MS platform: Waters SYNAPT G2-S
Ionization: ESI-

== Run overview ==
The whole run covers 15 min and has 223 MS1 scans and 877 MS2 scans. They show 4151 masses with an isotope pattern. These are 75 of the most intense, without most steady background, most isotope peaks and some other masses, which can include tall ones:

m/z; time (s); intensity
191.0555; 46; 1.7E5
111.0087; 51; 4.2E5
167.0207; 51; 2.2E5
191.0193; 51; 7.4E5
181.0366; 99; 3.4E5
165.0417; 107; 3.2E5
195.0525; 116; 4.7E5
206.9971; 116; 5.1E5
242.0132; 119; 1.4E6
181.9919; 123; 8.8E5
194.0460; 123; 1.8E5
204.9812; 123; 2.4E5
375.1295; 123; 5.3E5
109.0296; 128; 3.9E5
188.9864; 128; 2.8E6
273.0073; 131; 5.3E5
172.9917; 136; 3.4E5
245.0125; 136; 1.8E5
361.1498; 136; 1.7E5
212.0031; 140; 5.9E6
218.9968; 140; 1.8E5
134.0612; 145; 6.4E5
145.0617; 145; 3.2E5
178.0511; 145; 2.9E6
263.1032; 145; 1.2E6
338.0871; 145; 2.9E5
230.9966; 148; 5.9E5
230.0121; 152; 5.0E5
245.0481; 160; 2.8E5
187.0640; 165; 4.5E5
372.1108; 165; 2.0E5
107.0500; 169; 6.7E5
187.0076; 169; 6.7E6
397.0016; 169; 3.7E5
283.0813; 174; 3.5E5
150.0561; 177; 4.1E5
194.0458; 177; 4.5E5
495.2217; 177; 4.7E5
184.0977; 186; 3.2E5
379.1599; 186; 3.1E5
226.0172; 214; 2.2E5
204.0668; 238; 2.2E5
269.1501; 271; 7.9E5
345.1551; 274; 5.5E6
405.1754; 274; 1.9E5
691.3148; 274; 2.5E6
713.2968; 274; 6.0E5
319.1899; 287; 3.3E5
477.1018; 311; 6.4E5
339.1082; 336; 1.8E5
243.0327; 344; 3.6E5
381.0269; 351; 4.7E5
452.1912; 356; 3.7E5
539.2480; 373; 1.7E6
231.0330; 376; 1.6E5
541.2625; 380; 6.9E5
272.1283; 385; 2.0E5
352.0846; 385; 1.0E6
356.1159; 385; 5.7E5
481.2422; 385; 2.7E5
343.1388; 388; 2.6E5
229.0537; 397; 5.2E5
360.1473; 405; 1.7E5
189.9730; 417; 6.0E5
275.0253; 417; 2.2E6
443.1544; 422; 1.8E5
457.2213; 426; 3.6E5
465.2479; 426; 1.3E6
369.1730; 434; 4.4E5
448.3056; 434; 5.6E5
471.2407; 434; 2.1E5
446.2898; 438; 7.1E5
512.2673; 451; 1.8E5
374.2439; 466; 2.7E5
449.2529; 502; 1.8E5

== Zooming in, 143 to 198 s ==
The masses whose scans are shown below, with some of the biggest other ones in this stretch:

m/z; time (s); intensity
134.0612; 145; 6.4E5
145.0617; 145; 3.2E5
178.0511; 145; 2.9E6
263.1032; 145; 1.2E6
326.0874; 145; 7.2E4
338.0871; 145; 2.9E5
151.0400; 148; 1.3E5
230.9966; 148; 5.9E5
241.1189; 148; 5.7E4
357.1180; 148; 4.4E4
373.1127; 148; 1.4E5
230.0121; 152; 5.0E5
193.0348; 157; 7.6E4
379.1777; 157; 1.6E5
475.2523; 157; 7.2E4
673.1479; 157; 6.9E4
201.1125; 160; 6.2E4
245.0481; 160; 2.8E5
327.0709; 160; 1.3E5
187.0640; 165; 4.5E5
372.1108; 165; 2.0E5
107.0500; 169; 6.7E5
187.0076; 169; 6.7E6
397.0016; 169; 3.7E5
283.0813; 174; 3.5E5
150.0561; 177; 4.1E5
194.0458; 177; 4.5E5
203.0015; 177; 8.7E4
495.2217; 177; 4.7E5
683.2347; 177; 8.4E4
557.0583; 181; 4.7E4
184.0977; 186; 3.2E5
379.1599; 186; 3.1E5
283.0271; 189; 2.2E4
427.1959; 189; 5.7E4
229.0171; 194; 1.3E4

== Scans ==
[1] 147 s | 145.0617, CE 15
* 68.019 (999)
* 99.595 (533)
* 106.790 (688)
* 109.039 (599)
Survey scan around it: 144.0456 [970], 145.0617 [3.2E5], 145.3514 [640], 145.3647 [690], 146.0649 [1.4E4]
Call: Composition C5H9N2O3-; not identified further. A better scan would help confirm this. Some main peaks are unassigned, so the spectrum may be mixed.

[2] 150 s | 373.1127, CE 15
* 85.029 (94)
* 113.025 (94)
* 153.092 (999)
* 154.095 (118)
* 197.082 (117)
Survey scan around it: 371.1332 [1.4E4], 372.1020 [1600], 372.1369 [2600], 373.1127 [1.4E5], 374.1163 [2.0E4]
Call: Tentative composition C16H21O10-.
Annotated peaks: m/z 85.029 C4H5O2- | m/z 113.025 C5H5O3- | m/z 153.092 C9H13O2- | m/z 197.082 C10H13O4-

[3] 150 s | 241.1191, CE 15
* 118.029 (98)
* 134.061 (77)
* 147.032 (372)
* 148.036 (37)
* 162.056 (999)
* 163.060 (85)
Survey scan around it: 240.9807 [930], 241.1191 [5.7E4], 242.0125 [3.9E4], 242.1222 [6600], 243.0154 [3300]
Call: C11H17N2O4-; most likely C11H18N2O4 as [M-H]-. No structure assigned. Likely class: Carboxylic acids and derivatives. A better scan would help confirm this.
Chance of each structure for C11H18N2O4 [M-H]-: CCC=CCC(=O)NC(CCC(N)=O)C(=O)O (in silico) 11% | other 89%
Annotated peaks: m/z 118.029 C7H4NO- | m/z 134.061 C8H8NO- | m/z 162.056 C9H8NO2-

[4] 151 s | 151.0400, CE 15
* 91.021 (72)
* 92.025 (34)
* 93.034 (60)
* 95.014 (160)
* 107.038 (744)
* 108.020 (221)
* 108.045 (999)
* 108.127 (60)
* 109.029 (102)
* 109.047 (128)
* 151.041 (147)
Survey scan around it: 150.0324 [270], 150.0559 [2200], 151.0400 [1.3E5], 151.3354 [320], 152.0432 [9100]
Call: Composition C8H7O3-; not identified further. A better scan would help confirm this. Some main peaks are unassigned, so the spectrum may be mixed.

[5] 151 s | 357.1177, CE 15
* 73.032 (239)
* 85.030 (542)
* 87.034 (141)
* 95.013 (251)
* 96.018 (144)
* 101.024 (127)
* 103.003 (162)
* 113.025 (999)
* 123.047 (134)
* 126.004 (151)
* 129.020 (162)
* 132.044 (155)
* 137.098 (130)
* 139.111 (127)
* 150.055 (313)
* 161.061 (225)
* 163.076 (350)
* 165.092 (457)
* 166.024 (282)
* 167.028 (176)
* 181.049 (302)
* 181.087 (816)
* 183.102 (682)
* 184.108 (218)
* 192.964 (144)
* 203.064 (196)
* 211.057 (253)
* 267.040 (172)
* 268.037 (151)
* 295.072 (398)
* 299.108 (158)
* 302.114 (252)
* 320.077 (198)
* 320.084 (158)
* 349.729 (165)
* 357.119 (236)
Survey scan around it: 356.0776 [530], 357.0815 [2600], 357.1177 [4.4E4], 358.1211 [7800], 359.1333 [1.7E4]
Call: Tentative composition C16H21O9-.
Annotated peaks: m/z 85.030 C4H5O2- | m/z 95.013 C5H3O2- | m/z 101.024 C4H5O3- | m/z 103.003 C3H3O4- | m/z 113.025 C5H5O3- | m/z 129.020 C5H5O4- | m/z 137.098 C9H13O- | m/z 161.061 C10H9O2- | m/z 163.076 C10H11O2- | m/z 165.092 C10H13O2- | m/z 181.087 C10H13O3- | m/z 183.102 C10H15O3- | m/z 357.119 C16H21O9- precursor

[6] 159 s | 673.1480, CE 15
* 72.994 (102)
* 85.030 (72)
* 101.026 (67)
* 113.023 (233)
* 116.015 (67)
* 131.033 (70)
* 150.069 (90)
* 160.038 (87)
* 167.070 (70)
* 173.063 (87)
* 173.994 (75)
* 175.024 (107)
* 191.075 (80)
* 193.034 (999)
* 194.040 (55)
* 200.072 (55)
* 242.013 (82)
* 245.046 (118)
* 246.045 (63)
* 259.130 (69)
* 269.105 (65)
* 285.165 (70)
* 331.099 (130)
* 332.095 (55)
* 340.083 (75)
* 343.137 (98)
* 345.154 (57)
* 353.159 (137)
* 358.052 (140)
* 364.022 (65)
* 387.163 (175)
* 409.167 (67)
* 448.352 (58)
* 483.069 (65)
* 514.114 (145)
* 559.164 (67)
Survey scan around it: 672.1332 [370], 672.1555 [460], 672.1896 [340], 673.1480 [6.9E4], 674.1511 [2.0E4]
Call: Fragments with one fitting formula: 85.030 C4H5O2-, 72.994 C2HO3-. No formula scored well. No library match.

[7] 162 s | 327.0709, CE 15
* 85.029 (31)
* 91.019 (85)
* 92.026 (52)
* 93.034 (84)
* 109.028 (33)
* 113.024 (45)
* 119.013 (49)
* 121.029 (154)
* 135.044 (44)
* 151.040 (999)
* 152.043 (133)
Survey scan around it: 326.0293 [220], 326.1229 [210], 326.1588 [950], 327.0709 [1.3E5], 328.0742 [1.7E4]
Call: C14H15O9-; most likely C14H16O9 as [M-H]-. No structure assigned. Likely class: Organooxygen compounds.
Chance of each structure for C14H16O9 [M-H]-: CC(=O)c1ccc(OC2OC(C(=O)O)C(O)C(O)C2O)cc1O 10% | other 90%
Annotated peaks: m/z 93.034 C6H5O- | m/z 113.024 C5H5O3- | m/z 121.029 C7H5O2- | m/z 135.044 C8H7O2- | m/z 151.040 C8H7O3-

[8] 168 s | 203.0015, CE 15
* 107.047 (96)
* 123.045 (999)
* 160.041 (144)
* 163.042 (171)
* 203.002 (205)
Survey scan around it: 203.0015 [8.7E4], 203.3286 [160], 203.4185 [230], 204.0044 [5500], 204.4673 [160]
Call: C7H7O5S-; most likely C7H8O5S as [M-H]-. No structure assigned.
Annotated peaks: m/z 123.045 C7H7O2- (SO3 lost) | m/z 203.002 C7H7O5S- precursor

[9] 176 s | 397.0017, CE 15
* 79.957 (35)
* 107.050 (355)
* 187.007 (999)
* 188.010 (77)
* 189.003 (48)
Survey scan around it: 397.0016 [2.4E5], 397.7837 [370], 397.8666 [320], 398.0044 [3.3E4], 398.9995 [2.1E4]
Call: Ranked ion formulas (unconfirmed): C11H13N2O10S2- 0.15. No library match.

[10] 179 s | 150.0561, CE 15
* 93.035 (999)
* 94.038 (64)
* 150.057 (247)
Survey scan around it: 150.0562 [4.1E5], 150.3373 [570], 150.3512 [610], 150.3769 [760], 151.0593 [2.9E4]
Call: Composition C8H8NO2-; not identified further.
Annotated peaks: m/z 93.035 C6H5O- (C2H3NO lost) | m/z 150.057 C8H8NO2- precursor

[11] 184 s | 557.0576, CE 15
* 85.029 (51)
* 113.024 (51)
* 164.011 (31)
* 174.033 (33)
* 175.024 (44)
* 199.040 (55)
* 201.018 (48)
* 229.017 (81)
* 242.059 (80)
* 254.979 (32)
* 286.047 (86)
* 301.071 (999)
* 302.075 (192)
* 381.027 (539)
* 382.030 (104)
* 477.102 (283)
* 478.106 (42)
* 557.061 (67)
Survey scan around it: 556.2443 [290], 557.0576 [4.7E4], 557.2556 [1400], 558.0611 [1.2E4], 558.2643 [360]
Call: C22H21O15S-; most likely C22H22O15S as [M-H]-. No structure assigned.
Annotated peaks: m/z 85.029 C4H5O2- | m/z 113.024 C5H5O3- | m/z 175.024 C6H7O6- | m/z 199.040 C12H7O3- | m/z 229.017 C9H9O5S- | m/z 477.102 C22H21O12- (SO3 lost) | m/z 557.061 C22H21O15S- precursor

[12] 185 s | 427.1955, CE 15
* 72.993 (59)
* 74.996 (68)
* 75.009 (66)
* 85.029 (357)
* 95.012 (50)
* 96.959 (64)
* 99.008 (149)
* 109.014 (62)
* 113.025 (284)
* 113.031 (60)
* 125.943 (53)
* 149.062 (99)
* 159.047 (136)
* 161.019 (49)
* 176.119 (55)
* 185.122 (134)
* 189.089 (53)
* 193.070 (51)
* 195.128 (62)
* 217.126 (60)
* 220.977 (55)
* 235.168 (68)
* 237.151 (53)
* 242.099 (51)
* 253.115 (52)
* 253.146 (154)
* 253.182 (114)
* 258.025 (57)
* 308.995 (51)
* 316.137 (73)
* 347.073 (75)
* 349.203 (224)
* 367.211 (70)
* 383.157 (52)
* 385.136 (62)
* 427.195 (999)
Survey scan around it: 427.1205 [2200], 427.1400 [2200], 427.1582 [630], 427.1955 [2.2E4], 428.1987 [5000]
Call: Tentative composition C21H31O9-. A better scan would help confirm this.
Annotated peaks: m/z 72.993 C2HO3- | m/z 75.009 C2H3O3- | m/z 85.029 C4H5O2- | m/z 99.008 C4H3O3- | m/z 109.014 C2H5O5- | m/z 113.025 C5H5O3- | m/z 149.062 C9H9O2- | m/z 159.047 C10H7O2- | m/z 193.070 C7H13O6- | m/z 217.126 C14H17O2- | m/z 237.151 C14H21O3- | m/z 253.146 C14H21O4- | m/z 253.182 C15H25O3- | m/z 349.203 C20H29O5- (CH2O4 lost) | m/z 427.195 C21H31O9- precursor

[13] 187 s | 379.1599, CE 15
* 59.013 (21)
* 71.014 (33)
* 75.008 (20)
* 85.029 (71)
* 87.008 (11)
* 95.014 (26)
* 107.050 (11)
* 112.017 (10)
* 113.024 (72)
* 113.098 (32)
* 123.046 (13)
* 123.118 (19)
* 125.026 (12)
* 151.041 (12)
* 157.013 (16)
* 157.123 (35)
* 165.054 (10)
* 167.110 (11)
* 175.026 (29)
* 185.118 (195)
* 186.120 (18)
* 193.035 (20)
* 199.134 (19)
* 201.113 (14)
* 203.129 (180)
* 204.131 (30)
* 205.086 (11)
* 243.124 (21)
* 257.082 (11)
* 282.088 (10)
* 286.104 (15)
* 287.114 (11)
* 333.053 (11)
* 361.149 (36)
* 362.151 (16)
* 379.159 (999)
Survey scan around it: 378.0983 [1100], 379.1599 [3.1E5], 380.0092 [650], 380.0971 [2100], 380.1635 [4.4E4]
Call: C16H27O10-; most likely C16H28O10 as [M-H]-. No structure assigned.
Annotated peaks: m/z 59.013 C2H3O2- | m/z 71.014 C3H3O2- | m/z 75.008 C2H3O3- | m/z 85.029 C4H5O2- | m/z 87.008 C3H3O3- | m/z 95.014 C5H3O2- | m/z 107.050 C7H7O- | m/z 113.024 C5H5O3- | m/z 113.098 C7H13O- | m/z 123.046 C7H7O2- | m/z 123.118 C9H15- | m/z 125.026 C6H5O3- | m/z 151.041 C8H7O3- | m/z 157.013 C6H5O5- | m/z 157.123 C9H17O2- | m/z 165.054 C9H9O3- | m/z 175.026 C6H7O6- | m/z 185.118 C10H17O3- | m/z 193.035 C6H9O7- | m/z 199.134 C11H19O3- | m/z 201.113 C10H17O4- | m/z 203.129 C10H19O4- | m/z 205.086 C12H13O3- | m/z 243.124 C12H19O5- | m/z 287.114 C13H19O7- (C3H8O3 lost) | m/z 361.149 C16H25O9- (H2O lost) | m/z 379.159 C16H27O10- precursor

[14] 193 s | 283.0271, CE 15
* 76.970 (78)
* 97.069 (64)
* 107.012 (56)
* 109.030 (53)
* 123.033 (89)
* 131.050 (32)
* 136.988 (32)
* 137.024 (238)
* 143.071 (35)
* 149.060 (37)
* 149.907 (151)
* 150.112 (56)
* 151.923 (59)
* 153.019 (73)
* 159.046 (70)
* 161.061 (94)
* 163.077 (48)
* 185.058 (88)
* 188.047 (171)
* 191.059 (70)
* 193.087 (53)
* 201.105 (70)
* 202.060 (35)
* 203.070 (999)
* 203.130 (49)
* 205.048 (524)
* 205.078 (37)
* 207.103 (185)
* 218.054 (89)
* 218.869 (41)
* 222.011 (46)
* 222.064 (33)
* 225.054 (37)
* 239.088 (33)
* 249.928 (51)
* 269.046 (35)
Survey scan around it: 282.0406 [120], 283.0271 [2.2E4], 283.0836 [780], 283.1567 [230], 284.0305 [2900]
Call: Tentative composition C12H11O6S-. A better scan would help confirm this.
Annotated peaks: m/z 76.970 CHO2S- | m/z 109.030 C6H5O2- | m/z 137.024 C7H5O3- | m/z 153.019 C7H5O4- | m/z 159.046 C10H7O2- | m/z 161.061 C10H9O2- | m/z 163.077 C10H11O2- | m/z 203.070 C12H11O3- (SO3 lost)

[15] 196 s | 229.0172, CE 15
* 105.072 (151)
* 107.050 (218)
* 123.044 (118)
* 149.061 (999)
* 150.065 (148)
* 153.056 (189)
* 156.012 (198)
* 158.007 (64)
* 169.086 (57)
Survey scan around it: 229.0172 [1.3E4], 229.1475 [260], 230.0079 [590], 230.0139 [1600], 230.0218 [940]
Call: C9H9O5S-; most likely C9H10O5S as [M-H]-. No structure assigned.
Chance of each structure for C9H10O5S [M-H]-: CC=Cc1cc(O)cc(OS(=O)(=O)O)c1 (in silico) 14% | other 86%
Annotated peaks: m/z 105.072 C8H9- | m/z 107.050 C7H7O- | m/z 123.044 C7H7O2- | m/z 149.061 C9H9O2- (SO3 lost) | m/z 153.056 C8H9O3- (CO2S lost)

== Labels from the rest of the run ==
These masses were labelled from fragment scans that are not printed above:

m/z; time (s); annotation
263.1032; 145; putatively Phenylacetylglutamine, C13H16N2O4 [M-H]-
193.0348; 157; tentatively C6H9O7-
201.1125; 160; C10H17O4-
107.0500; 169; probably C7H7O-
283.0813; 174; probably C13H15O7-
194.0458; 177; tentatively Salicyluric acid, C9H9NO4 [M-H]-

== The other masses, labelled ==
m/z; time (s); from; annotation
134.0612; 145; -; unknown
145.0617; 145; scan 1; probably C5H9N2O3- (the spectrum may be mixed)
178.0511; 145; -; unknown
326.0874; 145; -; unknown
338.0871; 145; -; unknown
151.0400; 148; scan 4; probably C8H7O3- (the spectrum may be mixed)
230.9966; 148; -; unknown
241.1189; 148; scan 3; probably C11H18N2O4 [M-H]-
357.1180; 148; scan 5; tentatively C16H21O9-
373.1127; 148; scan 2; tentatively C16H21O10-
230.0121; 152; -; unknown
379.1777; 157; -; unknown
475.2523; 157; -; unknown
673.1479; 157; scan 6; unknown
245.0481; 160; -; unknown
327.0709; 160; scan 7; probably C14H16O9 [M-H]-
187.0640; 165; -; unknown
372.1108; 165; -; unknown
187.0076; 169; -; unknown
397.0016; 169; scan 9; unknown
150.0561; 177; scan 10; C8H8NO2-
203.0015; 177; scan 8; probably C7H8O5S [M-H]-
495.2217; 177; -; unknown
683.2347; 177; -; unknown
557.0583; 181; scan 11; probably C22H22O15S [M-H]-
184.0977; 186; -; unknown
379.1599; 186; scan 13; probably C16H28O10 [M-H]-
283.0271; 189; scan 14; tentatively C12H11O6S-
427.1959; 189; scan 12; tentatively C21H31O9-
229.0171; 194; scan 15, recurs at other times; probably C9H10O5S [M-H]- (perhaps background, or a peak's tail)